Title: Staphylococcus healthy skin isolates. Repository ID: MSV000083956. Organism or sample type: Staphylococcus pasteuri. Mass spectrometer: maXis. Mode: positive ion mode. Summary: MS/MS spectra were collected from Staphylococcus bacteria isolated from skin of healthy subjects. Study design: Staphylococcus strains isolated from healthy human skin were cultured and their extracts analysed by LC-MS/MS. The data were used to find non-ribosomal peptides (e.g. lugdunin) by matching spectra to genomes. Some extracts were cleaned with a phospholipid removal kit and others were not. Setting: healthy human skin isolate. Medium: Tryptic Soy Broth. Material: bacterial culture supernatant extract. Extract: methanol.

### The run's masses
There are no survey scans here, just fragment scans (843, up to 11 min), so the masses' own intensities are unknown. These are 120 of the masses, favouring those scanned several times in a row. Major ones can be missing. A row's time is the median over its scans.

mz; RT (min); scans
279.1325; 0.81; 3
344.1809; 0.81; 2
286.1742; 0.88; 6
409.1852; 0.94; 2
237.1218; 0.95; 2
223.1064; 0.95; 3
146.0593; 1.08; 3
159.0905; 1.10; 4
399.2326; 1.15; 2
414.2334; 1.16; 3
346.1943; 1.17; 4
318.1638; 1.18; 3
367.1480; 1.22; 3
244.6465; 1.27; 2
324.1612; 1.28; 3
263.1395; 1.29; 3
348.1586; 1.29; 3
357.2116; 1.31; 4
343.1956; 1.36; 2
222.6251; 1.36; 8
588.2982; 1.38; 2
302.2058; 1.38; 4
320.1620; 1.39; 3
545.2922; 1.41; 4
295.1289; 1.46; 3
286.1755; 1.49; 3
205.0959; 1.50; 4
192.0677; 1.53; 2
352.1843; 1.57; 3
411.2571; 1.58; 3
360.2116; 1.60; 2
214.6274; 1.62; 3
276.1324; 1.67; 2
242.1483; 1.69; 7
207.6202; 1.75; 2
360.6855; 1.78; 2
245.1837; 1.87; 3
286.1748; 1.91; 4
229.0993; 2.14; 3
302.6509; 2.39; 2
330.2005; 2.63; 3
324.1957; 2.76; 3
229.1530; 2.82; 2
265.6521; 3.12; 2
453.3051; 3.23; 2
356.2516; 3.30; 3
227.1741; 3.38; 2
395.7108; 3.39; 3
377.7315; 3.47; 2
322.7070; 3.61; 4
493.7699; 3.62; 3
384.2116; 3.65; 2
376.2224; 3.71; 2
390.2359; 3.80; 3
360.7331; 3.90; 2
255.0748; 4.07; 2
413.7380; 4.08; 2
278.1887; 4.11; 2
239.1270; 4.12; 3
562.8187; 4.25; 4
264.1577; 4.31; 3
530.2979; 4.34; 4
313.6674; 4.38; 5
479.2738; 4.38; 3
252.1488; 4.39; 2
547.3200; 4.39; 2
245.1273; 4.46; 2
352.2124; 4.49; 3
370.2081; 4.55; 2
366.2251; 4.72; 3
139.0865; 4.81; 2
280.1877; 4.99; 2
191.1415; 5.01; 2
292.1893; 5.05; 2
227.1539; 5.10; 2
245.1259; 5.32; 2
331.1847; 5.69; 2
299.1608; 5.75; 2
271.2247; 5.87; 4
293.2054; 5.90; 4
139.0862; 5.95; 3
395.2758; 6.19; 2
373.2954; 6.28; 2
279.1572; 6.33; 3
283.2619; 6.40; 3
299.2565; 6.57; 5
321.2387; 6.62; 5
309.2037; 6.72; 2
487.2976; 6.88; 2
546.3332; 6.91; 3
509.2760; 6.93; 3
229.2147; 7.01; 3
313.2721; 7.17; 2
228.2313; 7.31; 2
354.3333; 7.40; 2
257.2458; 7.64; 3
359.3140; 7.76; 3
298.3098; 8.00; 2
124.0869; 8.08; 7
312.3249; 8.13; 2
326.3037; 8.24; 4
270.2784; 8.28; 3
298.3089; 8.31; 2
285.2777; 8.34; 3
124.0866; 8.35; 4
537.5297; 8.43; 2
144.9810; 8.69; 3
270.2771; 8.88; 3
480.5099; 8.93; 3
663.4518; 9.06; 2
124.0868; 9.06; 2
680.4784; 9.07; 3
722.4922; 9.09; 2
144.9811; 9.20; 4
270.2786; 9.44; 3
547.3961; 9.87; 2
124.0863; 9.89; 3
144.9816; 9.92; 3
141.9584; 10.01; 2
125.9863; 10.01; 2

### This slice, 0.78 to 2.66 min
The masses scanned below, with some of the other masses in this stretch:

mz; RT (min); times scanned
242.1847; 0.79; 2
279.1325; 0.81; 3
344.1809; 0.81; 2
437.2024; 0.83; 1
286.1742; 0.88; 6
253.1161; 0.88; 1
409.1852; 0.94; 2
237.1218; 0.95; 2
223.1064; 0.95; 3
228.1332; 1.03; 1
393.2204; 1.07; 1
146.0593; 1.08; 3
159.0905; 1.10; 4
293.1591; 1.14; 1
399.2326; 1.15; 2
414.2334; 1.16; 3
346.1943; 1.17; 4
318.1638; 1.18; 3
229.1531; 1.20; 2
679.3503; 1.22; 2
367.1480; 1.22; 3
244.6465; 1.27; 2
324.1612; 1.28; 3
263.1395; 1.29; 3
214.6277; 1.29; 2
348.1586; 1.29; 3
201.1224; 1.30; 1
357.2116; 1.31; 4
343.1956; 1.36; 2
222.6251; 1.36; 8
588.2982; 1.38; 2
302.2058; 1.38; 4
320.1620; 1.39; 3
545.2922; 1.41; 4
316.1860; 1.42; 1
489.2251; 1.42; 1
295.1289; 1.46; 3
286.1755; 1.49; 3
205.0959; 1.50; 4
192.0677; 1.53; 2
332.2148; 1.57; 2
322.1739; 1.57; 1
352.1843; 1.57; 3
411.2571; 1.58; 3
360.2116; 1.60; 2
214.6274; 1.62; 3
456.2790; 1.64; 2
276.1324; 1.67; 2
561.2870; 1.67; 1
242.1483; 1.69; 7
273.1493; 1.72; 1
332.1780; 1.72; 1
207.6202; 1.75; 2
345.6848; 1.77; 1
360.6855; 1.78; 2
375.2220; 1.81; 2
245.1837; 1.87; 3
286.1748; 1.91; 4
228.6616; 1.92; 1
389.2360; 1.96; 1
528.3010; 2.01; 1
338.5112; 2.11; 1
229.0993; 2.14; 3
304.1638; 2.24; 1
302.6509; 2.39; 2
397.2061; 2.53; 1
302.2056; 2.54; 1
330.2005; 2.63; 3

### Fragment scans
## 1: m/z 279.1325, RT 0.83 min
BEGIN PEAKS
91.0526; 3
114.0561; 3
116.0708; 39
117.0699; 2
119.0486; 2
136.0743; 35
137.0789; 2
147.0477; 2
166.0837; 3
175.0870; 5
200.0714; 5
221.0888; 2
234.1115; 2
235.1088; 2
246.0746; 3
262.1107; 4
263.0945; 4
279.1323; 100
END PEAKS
C14H18N2O4, [M+H]+: tyrosyl-proline or an isomer (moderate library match). O=C(O)C1CCCN1C(=O)C(N)Cc1ccc(O)cc1. Belongs to Carboxylic acids and derivatives.
Peak formulas, by exact mass: m/z 279.1323 C14H19N2O4+ precursor; m/z 234.1115 C13H16NO3+ (loss of CH3NO); m/z 136.0743 C8H10NO+; m/z 119.0486 C8H7O+; m/z 117.0699 C9H9+; m/z 116.0708 C5H10NO2+; m/z 114.0561 C5H8NO2+; m/z 91.0526 C7H7+

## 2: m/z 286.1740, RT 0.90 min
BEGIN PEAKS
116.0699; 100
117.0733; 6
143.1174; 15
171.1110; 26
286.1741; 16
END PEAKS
Likely formula C13H23N3O4 ([M+H]+, ion C13H24N3O4+). Confidence 0.97. Likely class: Carboxylic acids and derivatives.
Ranked candidates for C13H23N3O4 [M+H]+: 0.14 Gly-Leu-Pro, CC(C)CC(NC(=O)CN)C(=O)N1CCCC1C(=O)O; 0.09 Ala-Val-Pro, CC(N)C(=O)NC(C(=O)N1CCCC1C(=O)O)C(C)C; 0.06 Gly-Ile-Pro, CCC(C)C(NC(=O)CN)C(=O)N1CCCC1C(=O)O; 0.06 CC(C)CC(N)C(=O)NCC(=O)N1CCCC1C(=O)O; 0.03 Val-Ala-Pro, CC(NC(=O)C(N)C(C)C)C(=O)N1CCCC1C(=O)O; 0.62 something else
Peak formulas, by exact mass: m/z 286.1741 C13H24N3O4+ precursor; m/z 171.1110 C8H15N2O2+; m/z 143.1174 C7H15N2O+; m/z 116.0699 C5H10NO2+

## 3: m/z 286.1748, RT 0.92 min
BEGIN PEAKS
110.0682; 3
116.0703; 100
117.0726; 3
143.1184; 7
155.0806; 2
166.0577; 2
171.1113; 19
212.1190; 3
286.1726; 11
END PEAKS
Likely formula C13H23N3O4 ([M+H]+, ion C13H24N3O4+). Confidence 0.99. Likely class: Carboxylic acids and derivatives.
Ranked candidates for C13H23N3O4 [M+H]+: 0.16 Gly-Leu-Pro, CC(C)CC(NC(=O)CN)C(=O)N1CCCC1C(=O)O; 0.07 Gly-Ile-Pro, CCC(C)C(NC(=O)CN)C(=O)N1CCCC1C(=O)O; 0.77 something else
Peak formulas, by exact mass: m/z 286.1726 C13H24N3O4+ precursor; m/z 171.1113 C8H15N2O2+; m/z 143.1184 C7H15N2O+; m/z 116.0703 C5H10NO2+

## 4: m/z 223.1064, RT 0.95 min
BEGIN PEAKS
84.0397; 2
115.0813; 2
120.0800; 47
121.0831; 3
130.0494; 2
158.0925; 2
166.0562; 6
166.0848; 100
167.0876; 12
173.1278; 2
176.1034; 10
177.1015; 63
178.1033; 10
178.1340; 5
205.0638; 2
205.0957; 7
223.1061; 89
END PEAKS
Formula C11H14N2O3, ion [M+H]+. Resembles Glycyl-L-phenylalanine (NCC(=O)NC(Cc1ccccc1)C(=O)O) but not peak for peak; possibly an isomer. Compound class: Organic acids and derivatives > Carboxylic acids and derivatives.
Peak formulas, by exact mass: m/z 223.1061 C11H15N2O3+ precursor; m/z 205.0957 C11H13N2O2+ (loss of H2O); m/z 177.1015 C10H13N2O+ (loss of CH2O2); m/z 166.0848 C9H12NO2+ (loss of C2H3NO); m/z 120.0800 C8H10N+

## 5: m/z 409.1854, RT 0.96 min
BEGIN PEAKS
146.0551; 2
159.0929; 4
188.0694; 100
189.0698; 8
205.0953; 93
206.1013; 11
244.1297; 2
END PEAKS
The ion is C22H25N4O4+. Confidence 0.99. Likely class: Indoles and derivatives.
Peak formulas, by exact mass: m/z 205.0953 C11H13N2O2+; m/z 188.0694 C11H10NO2+; m/z 159.0929 C10H11N2+

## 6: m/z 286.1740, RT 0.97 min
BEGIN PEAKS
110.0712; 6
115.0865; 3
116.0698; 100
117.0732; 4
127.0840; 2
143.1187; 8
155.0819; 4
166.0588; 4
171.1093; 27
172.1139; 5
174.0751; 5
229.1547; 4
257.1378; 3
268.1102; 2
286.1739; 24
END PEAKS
Likely formula C13H23N3O4 ([M+H]+, ion C13H24N3O4+). Confidence 0.99. Likely class: Carboxylic acids and derivatives.
Ranked candidates for C13H23N3O4 [M+H]+: 0.16 Gly-Leu-Pro, CC(C)CC(NC(=O)CN)C(=O)N1CCCC1C(=O)O; 0.07 Gly-Ile-Pro, CCC(C)C(NC(=O)CN)C(=O)N1CCCC1C(=O)O; 0.77 something else
Peak formulas, by exact mass: m/z 286.1739 C13H24N3O4+ precursor; m/z 229.1547 C11H21N2O3+ (loss of C2H3NO); m/z 174.0751 C7H12NO4+; m/z 143.1187 C7H15N2O+; m/z 116.0698 C5H10NO2+; m/z 110.0712 C5H8N3+

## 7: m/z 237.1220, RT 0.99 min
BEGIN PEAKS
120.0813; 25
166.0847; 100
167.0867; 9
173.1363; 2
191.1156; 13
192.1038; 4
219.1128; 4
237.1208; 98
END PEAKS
Likely formula C12H16N2O3 ([M+H]+, ion C12H17N2O3+). Confidence 0.96. Likely class: Carboxylic acids and derivatives.
Ranked candidates for C12H16N2O3 [M+H]+: 0.30 Ala-phe, CC(N)C(=O)NC(Cc1ccccc1)C(=O)O; 0.70 something else
Peak formulas, by exact mass: m/z 237.1208 C12H17N2O3+ precursor; m/z 219.1128 C12H15N2O2+ (loss of H2O); m/z 191.1156 C11H15N2O+ (loss of CH2O2); m/z 166.0847 C9H12NO2+ (loss of C3H5NO); m/z 120.0813 C8H10N+

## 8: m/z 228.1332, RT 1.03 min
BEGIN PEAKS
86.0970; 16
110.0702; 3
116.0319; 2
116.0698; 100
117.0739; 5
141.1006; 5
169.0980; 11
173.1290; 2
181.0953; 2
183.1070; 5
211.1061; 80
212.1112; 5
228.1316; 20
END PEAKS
The ion is C10H18N3O3+. Confidence 0.99. Likely class: Carboxylic acids and derivatives.
Peak formulas, by exact mass: m/z 228.1316 C10H18N3O3+ precursor; m/z 211.1061 C10H15N2O3+ (loss of NH3); m/z 169.0980 C8H13N2O2+ (loss of C2H5NO); m/z 141.1006 C7H13N2O+ (loss of C3H5NO2); m/z 116.0698 C5H10NO2+; m/z 86.0970 C5H12N+

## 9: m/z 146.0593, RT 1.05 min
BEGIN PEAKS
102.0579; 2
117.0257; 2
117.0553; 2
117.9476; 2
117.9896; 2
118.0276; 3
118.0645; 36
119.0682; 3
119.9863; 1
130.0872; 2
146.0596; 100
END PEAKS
The ion is C9H8NO+. A better scan would help confirm this. Confidence 0.96.
Peak formulas, by exact mass: m/z 146.0596 C9H8NO+ precursor; m/z 118.0645 C8H8N+ (loss of CO); m/z 118.0276 C7H4NO+ (loss of C2H4)

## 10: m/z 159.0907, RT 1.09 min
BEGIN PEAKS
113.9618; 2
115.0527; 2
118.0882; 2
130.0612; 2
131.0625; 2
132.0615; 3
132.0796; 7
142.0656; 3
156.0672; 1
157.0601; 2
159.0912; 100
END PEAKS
Likely formula C10H10N2 ([M+H]+, ion C10H11N2+).

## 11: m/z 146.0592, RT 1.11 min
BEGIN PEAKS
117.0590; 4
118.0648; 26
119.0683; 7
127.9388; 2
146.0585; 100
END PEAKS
The ion is C9H8NO+. Confidence 1.00.
Peak formulas, by exact mass: m/z 146.0585 C9H8NO+ precursor; m/z 118.0648 C8H8N+ (loss of CO)

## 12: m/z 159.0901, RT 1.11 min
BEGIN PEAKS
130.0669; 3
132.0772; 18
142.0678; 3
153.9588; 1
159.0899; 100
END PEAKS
Best ion formula, uncertain: C10H11N2+. A better scan would help confirm this.

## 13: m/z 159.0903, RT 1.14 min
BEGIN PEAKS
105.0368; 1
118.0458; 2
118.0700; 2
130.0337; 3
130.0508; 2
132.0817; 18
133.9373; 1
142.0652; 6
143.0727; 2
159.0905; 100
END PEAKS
[M+H]+ of C10H10N2; best candidate, uncertain: 1,5-Naphthalenediamine, Nc1cccc2c(N)cccc12. Confidence 0.52.
Ranked candidates for C10H10N2 [M+H]+: 0.52 1,5-Naphthalenediamine, Nc1cccc2c(N)cccc12; 0.08 1,6,7,7a-tetrahydropyrrolo[2,3-f]indole, C1=c2cc[nH]c2=CC2CCN=C12; 0.07 6-methyl-5,7-dihydrocyclopenta[b]pyridine-6-carbonitrile, CC1(C#N)Cc2cccnc2C1; 0.33 something else
Peak formulas, by exact mass: m/z 159.0905 C10H11N2+ precursor; m/z 142.0652 C10H8N+ (loss of NH3); m/z 132.0817 C9H10N+ (loss of HCN)

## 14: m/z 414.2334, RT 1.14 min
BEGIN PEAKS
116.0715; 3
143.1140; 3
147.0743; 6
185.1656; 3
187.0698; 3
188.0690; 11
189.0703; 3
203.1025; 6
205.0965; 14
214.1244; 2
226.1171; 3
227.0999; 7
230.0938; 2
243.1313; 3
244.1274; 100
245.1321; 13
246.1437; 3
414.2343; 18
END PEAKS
Likely formula C18H31N5O6 ([M+H]+, ion C18H32N5O6+). Confidence 0.96. Likely class: Polypeptides.
Ranked candidates for C18H31N5O6 [M+H]+: 0.06 CC(N)C(=O)NC(C(=O)N1CCCC1C(=O)NC(CCC(N)=O)C(=O)O)C(C)C (in silico); 0.06 CCC(C)C(NC(=O)CN)C(=O)N1CCCC1C(=O)NC(CCC(N)=O)C(=O)O (in silico); 0.04 CC(C)CC(NC(=O)CN)C(=O)N1CCCC1C(=O)NC(CCC(N)=O)C(=O)O (in silico); 0.84 something else
Peak formulas, by exact mass: m/z 414.2343 C18H32N5O6+ precursor; m/z 205.0965 C11H13N2O2+; m/z 203.1025 C8H15N2O4+

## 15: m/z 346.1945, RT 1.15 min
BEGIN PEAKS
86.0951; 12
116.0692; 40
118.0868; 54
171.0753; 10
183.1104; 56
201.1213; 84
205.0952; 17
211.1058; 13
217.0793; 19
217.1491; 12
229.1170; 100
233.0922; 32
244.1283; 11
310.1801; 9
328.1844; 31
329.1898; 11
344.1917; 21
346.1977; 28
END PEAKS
[M+H]+ of C15H27N3O6; a weak lead is Glu-Val-Val, CC(C)C(NC(=O)C(NC(=O)C(N)CCC(=O)O)C(C)C)C(=O)O or something close to it. Confidence 0.50.
Ranked candidates for C15H27N3O6 [M+H]+: 0.36 Glu-Val-Val, CC(C)C(NC(=O)C(NC(=O)C(N)CCC(=O)O)C(C)C)C(=O)O; 0.64 something else
Peak formulas, by exact mass: m/z 328.1844 C15H26N3O5+ (loss of H2O); m/z 244.1283 C10H18N3O4+; m/z 233.0922 C12H13N2O3+; m/z 229.1170 C10H17N2O4+; m/z 217.0793 C8H13N2O5+; m/z 211.1058 C10H15N2O3+; m/z 201.1213 C9H17N2O3+; m/z 183.1104 C9H15N2O2+; m/z 171.0753 C7H11N2O3+; m/z 118.0868 C5H12NO2+; m/z 116.0692 C5H10NO2+; m/z 86.0951 C5H12N+

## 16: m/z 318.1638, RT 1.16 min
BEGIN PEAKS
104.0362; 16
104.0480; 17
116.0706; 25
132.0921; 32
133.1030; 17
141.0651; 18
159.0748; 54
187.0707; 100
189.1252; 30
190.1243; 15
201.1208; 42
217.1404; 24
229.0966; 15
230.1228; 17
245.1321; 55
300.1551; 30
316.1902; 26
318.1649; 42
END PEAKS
Best ion formula, uncertain: C13H24N3O6+. A better scan would help confirm this. Confidence 0.70.
Ranked candidates for C13H23N3O6 [M+H]+: 0.11 Glu-Gly-Ile, CCC(C)C(NC(=O)CNC(=O)C(N)CCC(=O)O)C(=O)O; 0.03 Glu-Gly-Leu, CC(C)CC(NC(=O)CNC(=O)C(N)CCC(=O)O)C(=O)O; 0.86 something else
Peak formulas, by exact mass: m/z 318.1649 C13H24N3O6+ precursor; m/z 300.1551 C13H22N3O5+ (loss of H2O); m/z 229.0966 C13H13N2O2+; m/z 201.1208 C9H17N2O3+; m/z 190.1243 C12H16NO+; m/z 187.0707 C7H11N2O4+; m/z 159.0748 C6H11N2O3+; m/z 141.0651 C6H9N2O2+; m/z 116.0706 C5H10NO2+; m/z 104.0480 C7H6N+

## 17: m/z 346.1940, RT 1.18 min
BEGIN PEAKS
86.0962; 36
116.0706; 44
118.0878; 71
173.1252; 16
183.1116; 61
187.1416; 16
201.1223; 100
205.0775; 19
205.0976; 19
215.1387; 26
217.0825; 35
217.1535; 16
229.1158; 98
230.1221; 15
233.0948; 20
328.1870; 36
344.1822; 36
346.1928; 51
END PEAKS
[M+H]+ of C15H27N3O6; a weak lead is Glu-Val-Val, CC(C)C(NC(=O)C(NC(=O)C(N)CCC(=O)O)C(C)C)C(=O)O or something close to it. Confidence 0.50.
Ranked candidates for C15H27N3O6 [M+H]+: 0.36 Glu-Val-Val, CC(C)C(NC(=O)C(NC(=O)C(N)CCC(=O)O)C(C)C)C(=O)O; 0.64 something else
Peak formulas, by exact mass: m/z 346.1928 C15H28N3O6+ precursor; m/z 328.1870 C15H26N3O5+ (loss of H2O); m/z 229.1158 C10H17N2O4+; m/z 217.1535 C10H21N2O3+; m/z 217.0825 C8H13N2O5+; m/z 215.1387 C10H19N2O3+; m/z 201.1223 C9H17N2O3+; m/z 187.1416 C9H19N2O2+; m/z 183.1116 C9H15N2O2+; m/z 118.0878 C5H12NO2+; m/z 116.0706 C5H10NO2+; m/z 86.0962 C5H12N+

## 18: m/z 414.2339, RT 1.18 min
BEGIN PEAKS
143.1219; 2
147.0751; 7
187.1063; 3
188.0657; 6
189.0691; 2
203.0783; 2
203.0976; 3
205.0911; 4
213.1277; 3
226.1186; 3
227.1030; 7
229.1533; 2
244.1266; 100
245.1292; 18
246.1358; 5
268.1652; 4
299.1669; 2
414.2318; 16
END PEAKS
Likely formula C18H31N5O6 ([M+H]+, ion C18H32N5O6+). A better scan would help confirm this. Confidence 0.93.
Ranked candidates for C18H31N5O6 [M+H]+: 0.06 CC(N)C(=O)NC(C(=O)N1CCCC1C(=O)NC(CCC(N)=O)C(=O)O)C(C)C (in silico); 0.05 CCC(C)C(NC(=O)CN)C(=O)N1CCCC1C(=O)NC(CCC(N)=O)C(=O)O (in silico); 0.03 CC(C)CC(NC(=O)CN)C(=O)N1CCCC1C(=O)NC(CCC(N)=O)C(=O)O (in silico); 0.86 something else
Peak formulas, by exact mass: m/z 414.2318 C18H32N5O6+ precursor; m/z 227.1030 C10H15N2O4+; m/z 205.0911 C6H13N4O4+; m/z 188.0657 C6H10N3O4+; m/z 147.0751 C5H11N2O3+

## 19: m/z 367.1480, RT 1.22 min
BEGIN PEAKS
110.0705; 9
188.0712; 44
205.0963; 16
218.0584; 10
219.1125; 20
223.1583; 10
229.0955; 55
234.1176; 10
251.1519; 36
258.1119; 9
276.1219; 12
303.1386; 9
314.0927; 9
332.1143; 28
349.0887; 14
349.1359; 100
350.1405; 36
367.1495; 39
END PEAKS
Likely formula C17H22N2O7 ([M+H]+, ion C17H23N2O7+). Confidence 0.93.
Peak formulas, by exact mass: m/z 367.1495 C17H23N2O7+ precursor; m/z 349.1359 C17H21N2O6+ (loss of H2O); m/z 332.1143 C17H18NO6+ (loss of H2O + NH3); m/z 276.1219 C15H18NO4+ (loss of C2H5NO3); m/z 258.1119 C15H16NO3+; m/z 229.0955 C13H13N2O2+; m/z 219.1125 C12H15N2O2+; m/z 218.0584 C15H8NO+; m/z 205.0963 C11H13N2O2+; m/z 188.0712 C11H10NO2+

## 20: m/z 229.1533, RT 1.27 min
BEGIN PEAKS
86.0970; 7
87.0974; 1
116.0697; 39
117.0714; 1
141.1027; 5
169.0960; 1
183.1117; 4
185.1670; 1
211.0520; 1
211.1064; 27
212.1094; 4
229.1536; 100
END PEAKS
Likely formula C11H20N2O3 ([M+H]+, ion C11H21N2O3+). Confidence 0.95.
Peak formulas, by exact mass: m/z 229.1536 C11H21N2O3+ precursor; m/z 183.1117 C9H15N2O2+ (loss of C2H6O); m/z 141.1027 C7H13N2O+ (loss of C4H8O2); m/z 116.0697 C5H10NO2+; m/z 86.0970 C5H12N+

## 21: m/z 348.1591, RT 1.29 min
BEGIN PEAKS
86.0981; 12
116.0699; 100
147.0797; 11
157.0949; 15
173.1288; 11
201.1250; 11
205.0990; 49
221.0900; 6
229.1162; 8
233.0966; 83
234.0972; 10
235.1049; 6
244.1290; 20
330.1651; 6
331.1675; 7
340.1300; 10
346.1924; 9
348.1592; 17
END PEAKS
Likely formula C14H25N3O5S ([M+H]+, ion C14H26N3O5S+). Confidence 0.94.
Ranked candidates for C14H25N3O5S [M+H]+: 0.43 Thr-Met-Pro, CSCCC(NC(=O)C(N)C(C)O)C(=O)N1CCCC1C(=O)O; 0.57 something else
Peak formulas, by exact mass: m/z 348.1592 C14H26N3O5S+ precursor; m/z 244.1290 C10H18N3O4+; m/z 235.1049 C12H15N2O3+; m/z 233.0966 C9H17N2O3S+; m/z 229.1162 C10H17N2O4+; m/z 221.0900 C11H13N2O3+; m/z 201.1250 C9H17N2O3+; m/z 173.1288 C8H17N2O2+; m/z 147.0797 C10H11O+; m/z 116.0699 C5H10NO2+; m/z 86.0981 C5H12N+

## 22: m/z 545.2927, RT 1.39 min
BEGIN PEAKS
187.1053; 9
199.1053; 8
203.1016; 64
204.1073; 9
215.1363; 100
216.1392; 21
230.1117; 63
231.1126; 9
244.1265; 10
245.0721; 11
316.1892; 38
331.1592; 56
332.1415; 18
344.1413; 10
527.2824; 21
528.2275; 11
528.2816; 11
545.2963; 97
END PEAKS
Likely formula C23H40N6O9 ([M+H]+, ion C23H41N6O9+). Confidence 0.97.
Ranked candidates for C23H40N6O9 [M+H]+: 0.11 CC(C)C(NC(=O)C1CCCN1C(=O)C(NC(=O)C(CCC(N)=O)NC(=O)C(N)C(C)O)C(C)O)C(=O)O (in silico); 0.09 CCC(C)C(N)C(=O)NC(C(=O)NC(C(=O)NC(CC(N)=O)C(=O)N1CCCC1C(=O)O)C(C)O)C(C)O; 0.80 something else
Peak formulas, by exact mass: m/z 545.2963 C23H41N6O9+ precursor; m/z 527.2824 C23H39N6O8+ (loss of H2O)

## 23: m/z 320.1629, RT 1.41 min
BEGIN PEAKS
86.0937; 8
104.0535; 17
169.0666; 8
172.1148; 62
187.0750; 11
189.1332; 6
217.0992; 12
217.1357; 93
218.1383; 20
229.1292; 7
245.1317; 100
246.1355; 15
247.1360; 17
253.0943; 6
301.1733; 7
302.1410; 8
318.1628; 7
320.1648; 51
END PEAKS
Likely formula C13H25N3O4S ([M+H]+, ion C13H26N3O4S+). Confidence 0.94. Likely class: Carboxylic acids and derivatives.
Ranked candidates for C13H25N3O4S [M+H]+: 0.12 Met-Leu-Gly, CSCCC(N)C(=O)NC(CC(C)C)C(=O)NCC(=O)O; 0.11 Met-Ile-Gly, CCC(C)C(NC(=O)C(N)CCSC)C(=O)NCC(=O)O; 0.77 something else
Peak formulas, by exact mass: m/z 245.1317 C11H21N2O2S+ (loss of C2H5NO2); m/z 217.0992 C9H17N2O2S+; m/z 172.1148 C9H18NS+; m/z 104.0535 C4H10NS+

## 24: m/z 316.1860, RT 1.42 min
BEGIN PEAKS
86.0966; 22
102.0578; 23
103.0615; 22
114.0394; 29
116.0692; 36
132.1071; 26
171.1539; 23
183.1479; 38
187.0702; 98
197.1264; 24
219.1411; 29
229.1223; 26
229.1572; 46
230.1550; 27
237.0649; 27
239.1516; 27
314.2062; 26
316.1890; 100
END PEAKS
By mass alone: 116.0692 C5H10NO2+, 86.0966 C5H12N+. Possible markers: 86.0966 (leucine or isoleucine immonium). Formula: undetermined. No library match.

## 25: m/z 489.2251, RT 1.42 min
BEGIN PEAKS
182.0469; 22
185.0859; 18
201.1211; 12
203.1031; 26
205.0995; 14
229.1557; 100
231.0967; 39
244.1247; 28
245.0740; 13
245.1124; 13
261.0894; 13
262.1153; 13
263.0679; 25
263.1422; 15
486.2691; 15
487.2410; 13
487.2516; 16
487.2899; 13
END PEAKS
Formula: undetermined. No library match.

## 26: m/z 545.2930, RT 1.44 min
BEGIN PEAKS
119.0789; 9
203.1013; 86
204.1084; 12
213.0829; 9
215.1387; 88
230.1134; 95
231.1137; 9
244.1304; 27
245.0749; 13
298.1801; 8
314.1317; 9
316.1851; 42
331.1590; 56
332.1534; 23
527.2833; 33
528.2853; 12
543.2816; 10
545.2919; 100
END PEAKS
Likely formula C23H40N6O9 ([M+H]+, ion C23H41N6O9+). Confidence 0.96.
Ranked candidates for C23H40N6O9 [M+H]+: 0.11 CC(C)C(NC(=O)C1CCCN1C(=O)C(NC(=O)C(CCC(N)=O)NC(=O)C(N)C(C)O)C(C)O)C(=O)O (in silico); 0.09 CCC(C)C(N)C(=O)NC(C(=O)NC(C(=O)NC(CC(N)=O)C(=O)N1CCCC1C(=O)O)C(C)O)C(C)O; 0.80 something else
Peak formulas, by exact mass: m/z 545.2919 C23H41N6O9+ precursor; m/z 527.2833 C23H39N6O8+ (loss of H2O); m/z 298.1801 C19H24NO2+; m/z 230.1134 C9H16N3O4+; m/z 215.1387 C10H19N2O3+; m/z 213.0829 C4H13N4O6+; m/z 204.1084 C6H14N5O3+

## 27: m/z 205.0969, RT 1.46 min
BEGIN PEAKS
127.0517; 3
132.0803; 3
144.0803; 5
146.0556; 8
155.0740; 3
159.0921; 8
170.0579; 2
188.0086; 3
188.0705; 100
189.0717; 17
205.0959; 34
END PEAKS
C11H12N2O2, seen as [M+H]+. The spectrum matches Tryptophan, NC(Cc1c[nH]c2ccccc12)C(=O)O (MSI level 2). Alternative with the same formula: O=C(O)CNCc1c[nH]c2ccccc12.
Peak formulas, by exact mass: m/z 205.0959 C11H13N2O2+ precursor; m/z 188.0705 C11H10NO2+ (loss of NH3); m/z 170.0579 C11H8NO+ (loss of H2O + NH3); m/z 159.0921 C10H11N2+ (loss of CH2O2); m/z 144.0803 C10H10N+ (loss of CH3NO2); m/z 132.0803 C9H10N+ (loss of C2H3NO2)

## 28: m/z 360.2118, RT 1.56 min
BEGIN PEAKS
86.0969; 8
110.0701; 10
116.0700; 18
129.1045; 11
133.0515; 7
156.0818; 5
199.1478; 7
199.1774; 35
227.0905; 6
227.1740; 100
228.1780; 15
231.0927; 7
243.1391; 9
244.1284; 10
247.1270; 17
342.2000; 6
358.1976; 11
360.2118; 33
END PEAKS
Likely formula C16H29N3O6 ([M+H]+, ion C16H30N3O6+). Confidence 0.94.
Ranked candidates for C16H29N3O6 [M+H]+: 0.11 Leu-Leu-Asp, CC(C)CC(N)C(=O)NC(CC(C)C)C(=O)NC(CC(=O)O)C(=O)O; 0.10 Ile-Ile-Asp, CCC(C)C(N)C(=O)NC(C(=O)NC(CC(=O)O)C(=O)O)C(C)CC; 0.10 Leu-Ile-Asp, CCC(C)C(NC(=O)C(N)CC(C)C)C(=O)NC(CC(=O)O)C(=O)O; 0.10 Ile-Leu-Asp, CCC(C)C(N)C(=O)NC(CC(C)C)C(=O)NC(CC(=O)O)C(=O)O; 0.59 something else
Peak formulas, by exact mass: m/z 360.2118 C16H30N3O6+ precursor; m/z 342.2000 C16H28N3O5+ (loss of H2O); m/z 247.1270 C10H19N2O5+; m/z 244.1284 C10H18N3O4+; m/z 227.1740 C12H23N2O2+; m/z 227.0905 C11H15O5+; m/z 199.1478 C15H19+; m/z 156.0818 C11H10N+; m/z 116.0700 C5H10NO2+; m/z 110.0701 C5H8N3+; m/z 86.0969 C5H12N+

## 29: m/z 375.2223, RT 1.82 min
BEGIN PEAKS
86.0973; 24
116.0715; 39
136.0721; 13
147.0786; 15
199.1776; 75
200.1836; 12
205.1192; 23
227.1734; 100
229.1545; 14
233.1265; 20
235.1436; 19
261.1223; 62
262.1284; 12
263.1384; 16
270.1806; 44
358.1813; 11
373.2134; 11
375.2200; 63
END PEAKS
Likely formula C16H30N4O6 ([M+H]+, ion C16H31N4O6+). Confidence 0.91.
Peak formulas, by exact mass: m/z 375.2200 C16H31N4O6+ precursor; m/z 270.1806 C13H24N3O3+; m/z 263.1384 C14H19N2O3+; m/z 261.1223 C14H17N2O3+; m/z 235.1436 C13H19N2O2+; m/z 229.1545 C11H21N2O3+; m/z 227.1734 C12H23N2O2+; m/z 205.1192 C8H17N2O4+; m/z 136.0721 C3H10N3O3+; m/z 116.0715 C5H10NO2+; m/z 86.0973 C5H12N+

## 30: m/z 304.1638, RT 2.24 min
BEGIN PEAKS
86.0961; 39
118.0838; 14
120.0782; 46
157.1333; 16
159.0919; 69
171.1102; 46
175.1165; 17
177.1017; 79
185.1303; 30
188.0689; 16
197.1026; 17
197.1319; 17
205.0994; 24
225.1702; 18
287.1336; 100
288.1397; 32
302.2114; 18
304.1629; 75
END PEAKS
Best ion formula, uncertain: C16H22N3O3+. A better scan would help confirm this. Confidence 0.78.
Peak formulas, by exact mass: m/z 304.1629 C16H22N3O3+ precursor; m/z 197.1319 C15H17+; m/z 188.0689 C11H10NO2+; m/z 177.1017 C10H13N2O+; m/z 159.0919 C10H11N2+; m/z 157.1333 C8H17N2O+; m/z 86.0961 C5H12N+

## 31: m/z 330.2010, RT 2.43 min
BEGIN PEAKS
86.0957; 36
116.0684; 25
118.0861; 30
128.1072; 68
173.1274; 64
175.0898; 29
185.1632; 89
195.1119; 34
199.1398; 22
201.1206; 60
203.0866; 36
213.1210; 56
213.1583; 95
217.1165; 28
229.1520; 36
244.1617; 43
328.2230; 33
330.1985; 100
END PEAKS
Likely formula C15H27N3O5 ([M+H]+, ion C15H28N3O5+). Confidence 0.97.
Peak formulas, by exact mass: m/z 330.1985 C15H28N3O5+ precursor; m/z 229.1520 C11H21N2O3+; m/z 217.1165 C9H17N2O4+; m/z 213.1583 C11H21N2O2+; m/z 213.1210 C10H17N2O3+; m/z 195.1119 C10H15N2O2+; m/z 185.1632 C10H21N2O+; m/z 173.1274 C8H17N2O2+; m/z 128.1072 C7H14NO+; m/z 118.0861 C5H12NO2+; m/z 86.0957 C5H12N+

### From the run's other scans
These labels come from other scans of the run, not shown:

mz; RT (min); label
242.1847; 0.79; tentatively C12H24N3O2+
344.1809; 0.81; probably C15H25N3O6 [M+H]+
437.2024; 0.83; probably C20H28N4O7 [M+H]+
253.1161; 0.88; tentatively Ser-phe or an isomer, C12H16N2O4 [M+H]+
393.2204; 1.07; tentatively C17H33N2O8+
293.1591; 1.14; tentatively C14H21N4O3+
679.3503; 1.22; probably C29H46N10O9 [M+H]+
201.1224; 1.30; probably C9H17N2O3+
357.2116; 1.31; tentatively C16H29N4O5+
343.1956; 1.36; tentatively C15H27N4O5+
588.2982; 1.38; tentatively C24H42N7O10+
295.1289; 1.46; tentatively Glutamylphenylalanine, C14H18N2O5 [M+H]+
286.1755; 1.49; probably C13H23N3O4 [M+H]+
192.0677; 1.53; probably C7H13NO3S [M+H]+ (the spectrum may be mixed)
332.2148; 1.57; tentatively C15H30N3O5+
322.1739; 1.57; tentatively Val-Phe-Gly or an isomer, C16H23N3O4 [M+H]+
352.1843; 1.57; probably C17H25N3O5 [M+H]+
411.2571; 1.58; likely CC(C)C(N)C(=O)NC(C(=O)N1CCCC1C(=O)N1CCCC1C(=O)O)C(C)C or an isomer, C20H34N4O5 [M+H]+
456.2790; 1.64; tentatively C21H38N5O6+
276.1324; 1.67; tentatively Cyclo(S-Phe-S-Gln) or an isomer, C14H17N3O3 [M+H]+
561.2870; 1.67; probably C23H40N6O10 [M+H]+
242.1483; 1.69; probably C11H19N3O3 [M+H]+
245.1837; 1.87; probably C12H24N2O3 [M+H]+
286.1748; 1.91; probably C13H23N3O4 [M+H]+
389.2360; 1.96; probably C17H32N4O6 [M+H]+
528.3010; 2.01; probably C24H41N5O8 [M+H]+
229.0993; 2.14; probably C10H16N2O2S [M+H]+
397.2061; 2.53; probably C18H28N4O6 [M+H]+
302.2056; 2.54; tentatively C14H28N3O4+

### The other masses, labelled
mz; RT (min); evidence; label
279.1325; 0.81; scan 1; tentatively tyrosyl-proline or an isomer, C14H18N2O4 [M+H]+
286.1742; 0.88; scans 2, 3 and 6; probably C13H23N3O4 [M+H]+
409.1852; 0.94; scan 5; C22H25N4O4+
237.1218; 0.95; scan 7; probably C12H16N2O3 [M+H]+
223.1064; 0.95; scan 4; tentatively Glycyl-L-phenylalanine or an isomer, C11H14N2O3 [M+H]+
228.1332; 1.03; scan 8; C10H18N3O3+
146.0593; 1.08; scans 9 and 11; probably C9H8NO+
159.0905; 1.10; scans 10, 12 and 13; tentatively 1,5-Naphthalenediamine, C10H10N2 [M+H]+, usually a lab contaminant
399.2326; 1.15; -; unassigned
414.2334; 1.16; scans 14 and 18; probably C18H31N5O6 [M+H]+
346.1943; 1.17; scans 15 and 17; tentatively Glu-Val-Val or an isomer, C15H27N3O6 [M+H]+
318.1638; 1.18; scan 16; tentatively C13H24N3O6+
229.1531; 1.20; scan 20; probably C11H20N2O3 [M+H]+
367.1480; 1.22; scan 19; probably C17H22N2O7 [M+H]+
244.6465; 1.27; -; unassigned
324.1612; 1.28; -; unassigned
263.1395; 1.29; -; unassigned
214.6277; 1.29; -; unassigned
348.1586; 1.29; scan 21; probably C14H25N3O5S [M+H]+
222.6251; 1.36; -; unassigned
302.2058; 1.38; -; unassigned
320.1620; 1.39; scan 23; probably C13H25N3O4S [M+H]+
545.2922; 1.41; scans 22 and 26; probably C23H40N6O9 [M+H]+
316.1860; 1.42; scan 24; unassigned
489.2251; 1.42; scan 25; unassigned
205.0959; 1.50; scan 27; putatively Tryptophan or an isomer, C11H12N2O2 [M+H]+
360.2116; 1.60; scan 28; probably C16H29N3O6 [M+H]+
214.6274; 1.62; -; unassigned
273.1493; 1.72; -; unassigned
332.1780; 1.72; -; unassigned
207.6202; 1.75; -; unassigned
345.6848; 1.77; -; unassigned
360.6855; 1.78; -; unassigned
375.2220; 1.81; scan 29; probably C16H30N4O6 [M+H]+
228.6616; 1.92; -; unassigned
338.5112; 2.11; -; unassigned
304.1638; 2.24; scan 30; tentatively C16H22N3O3+
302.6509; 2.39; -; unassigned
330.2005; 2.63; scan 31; probably C15H27N3O5 [M+H]+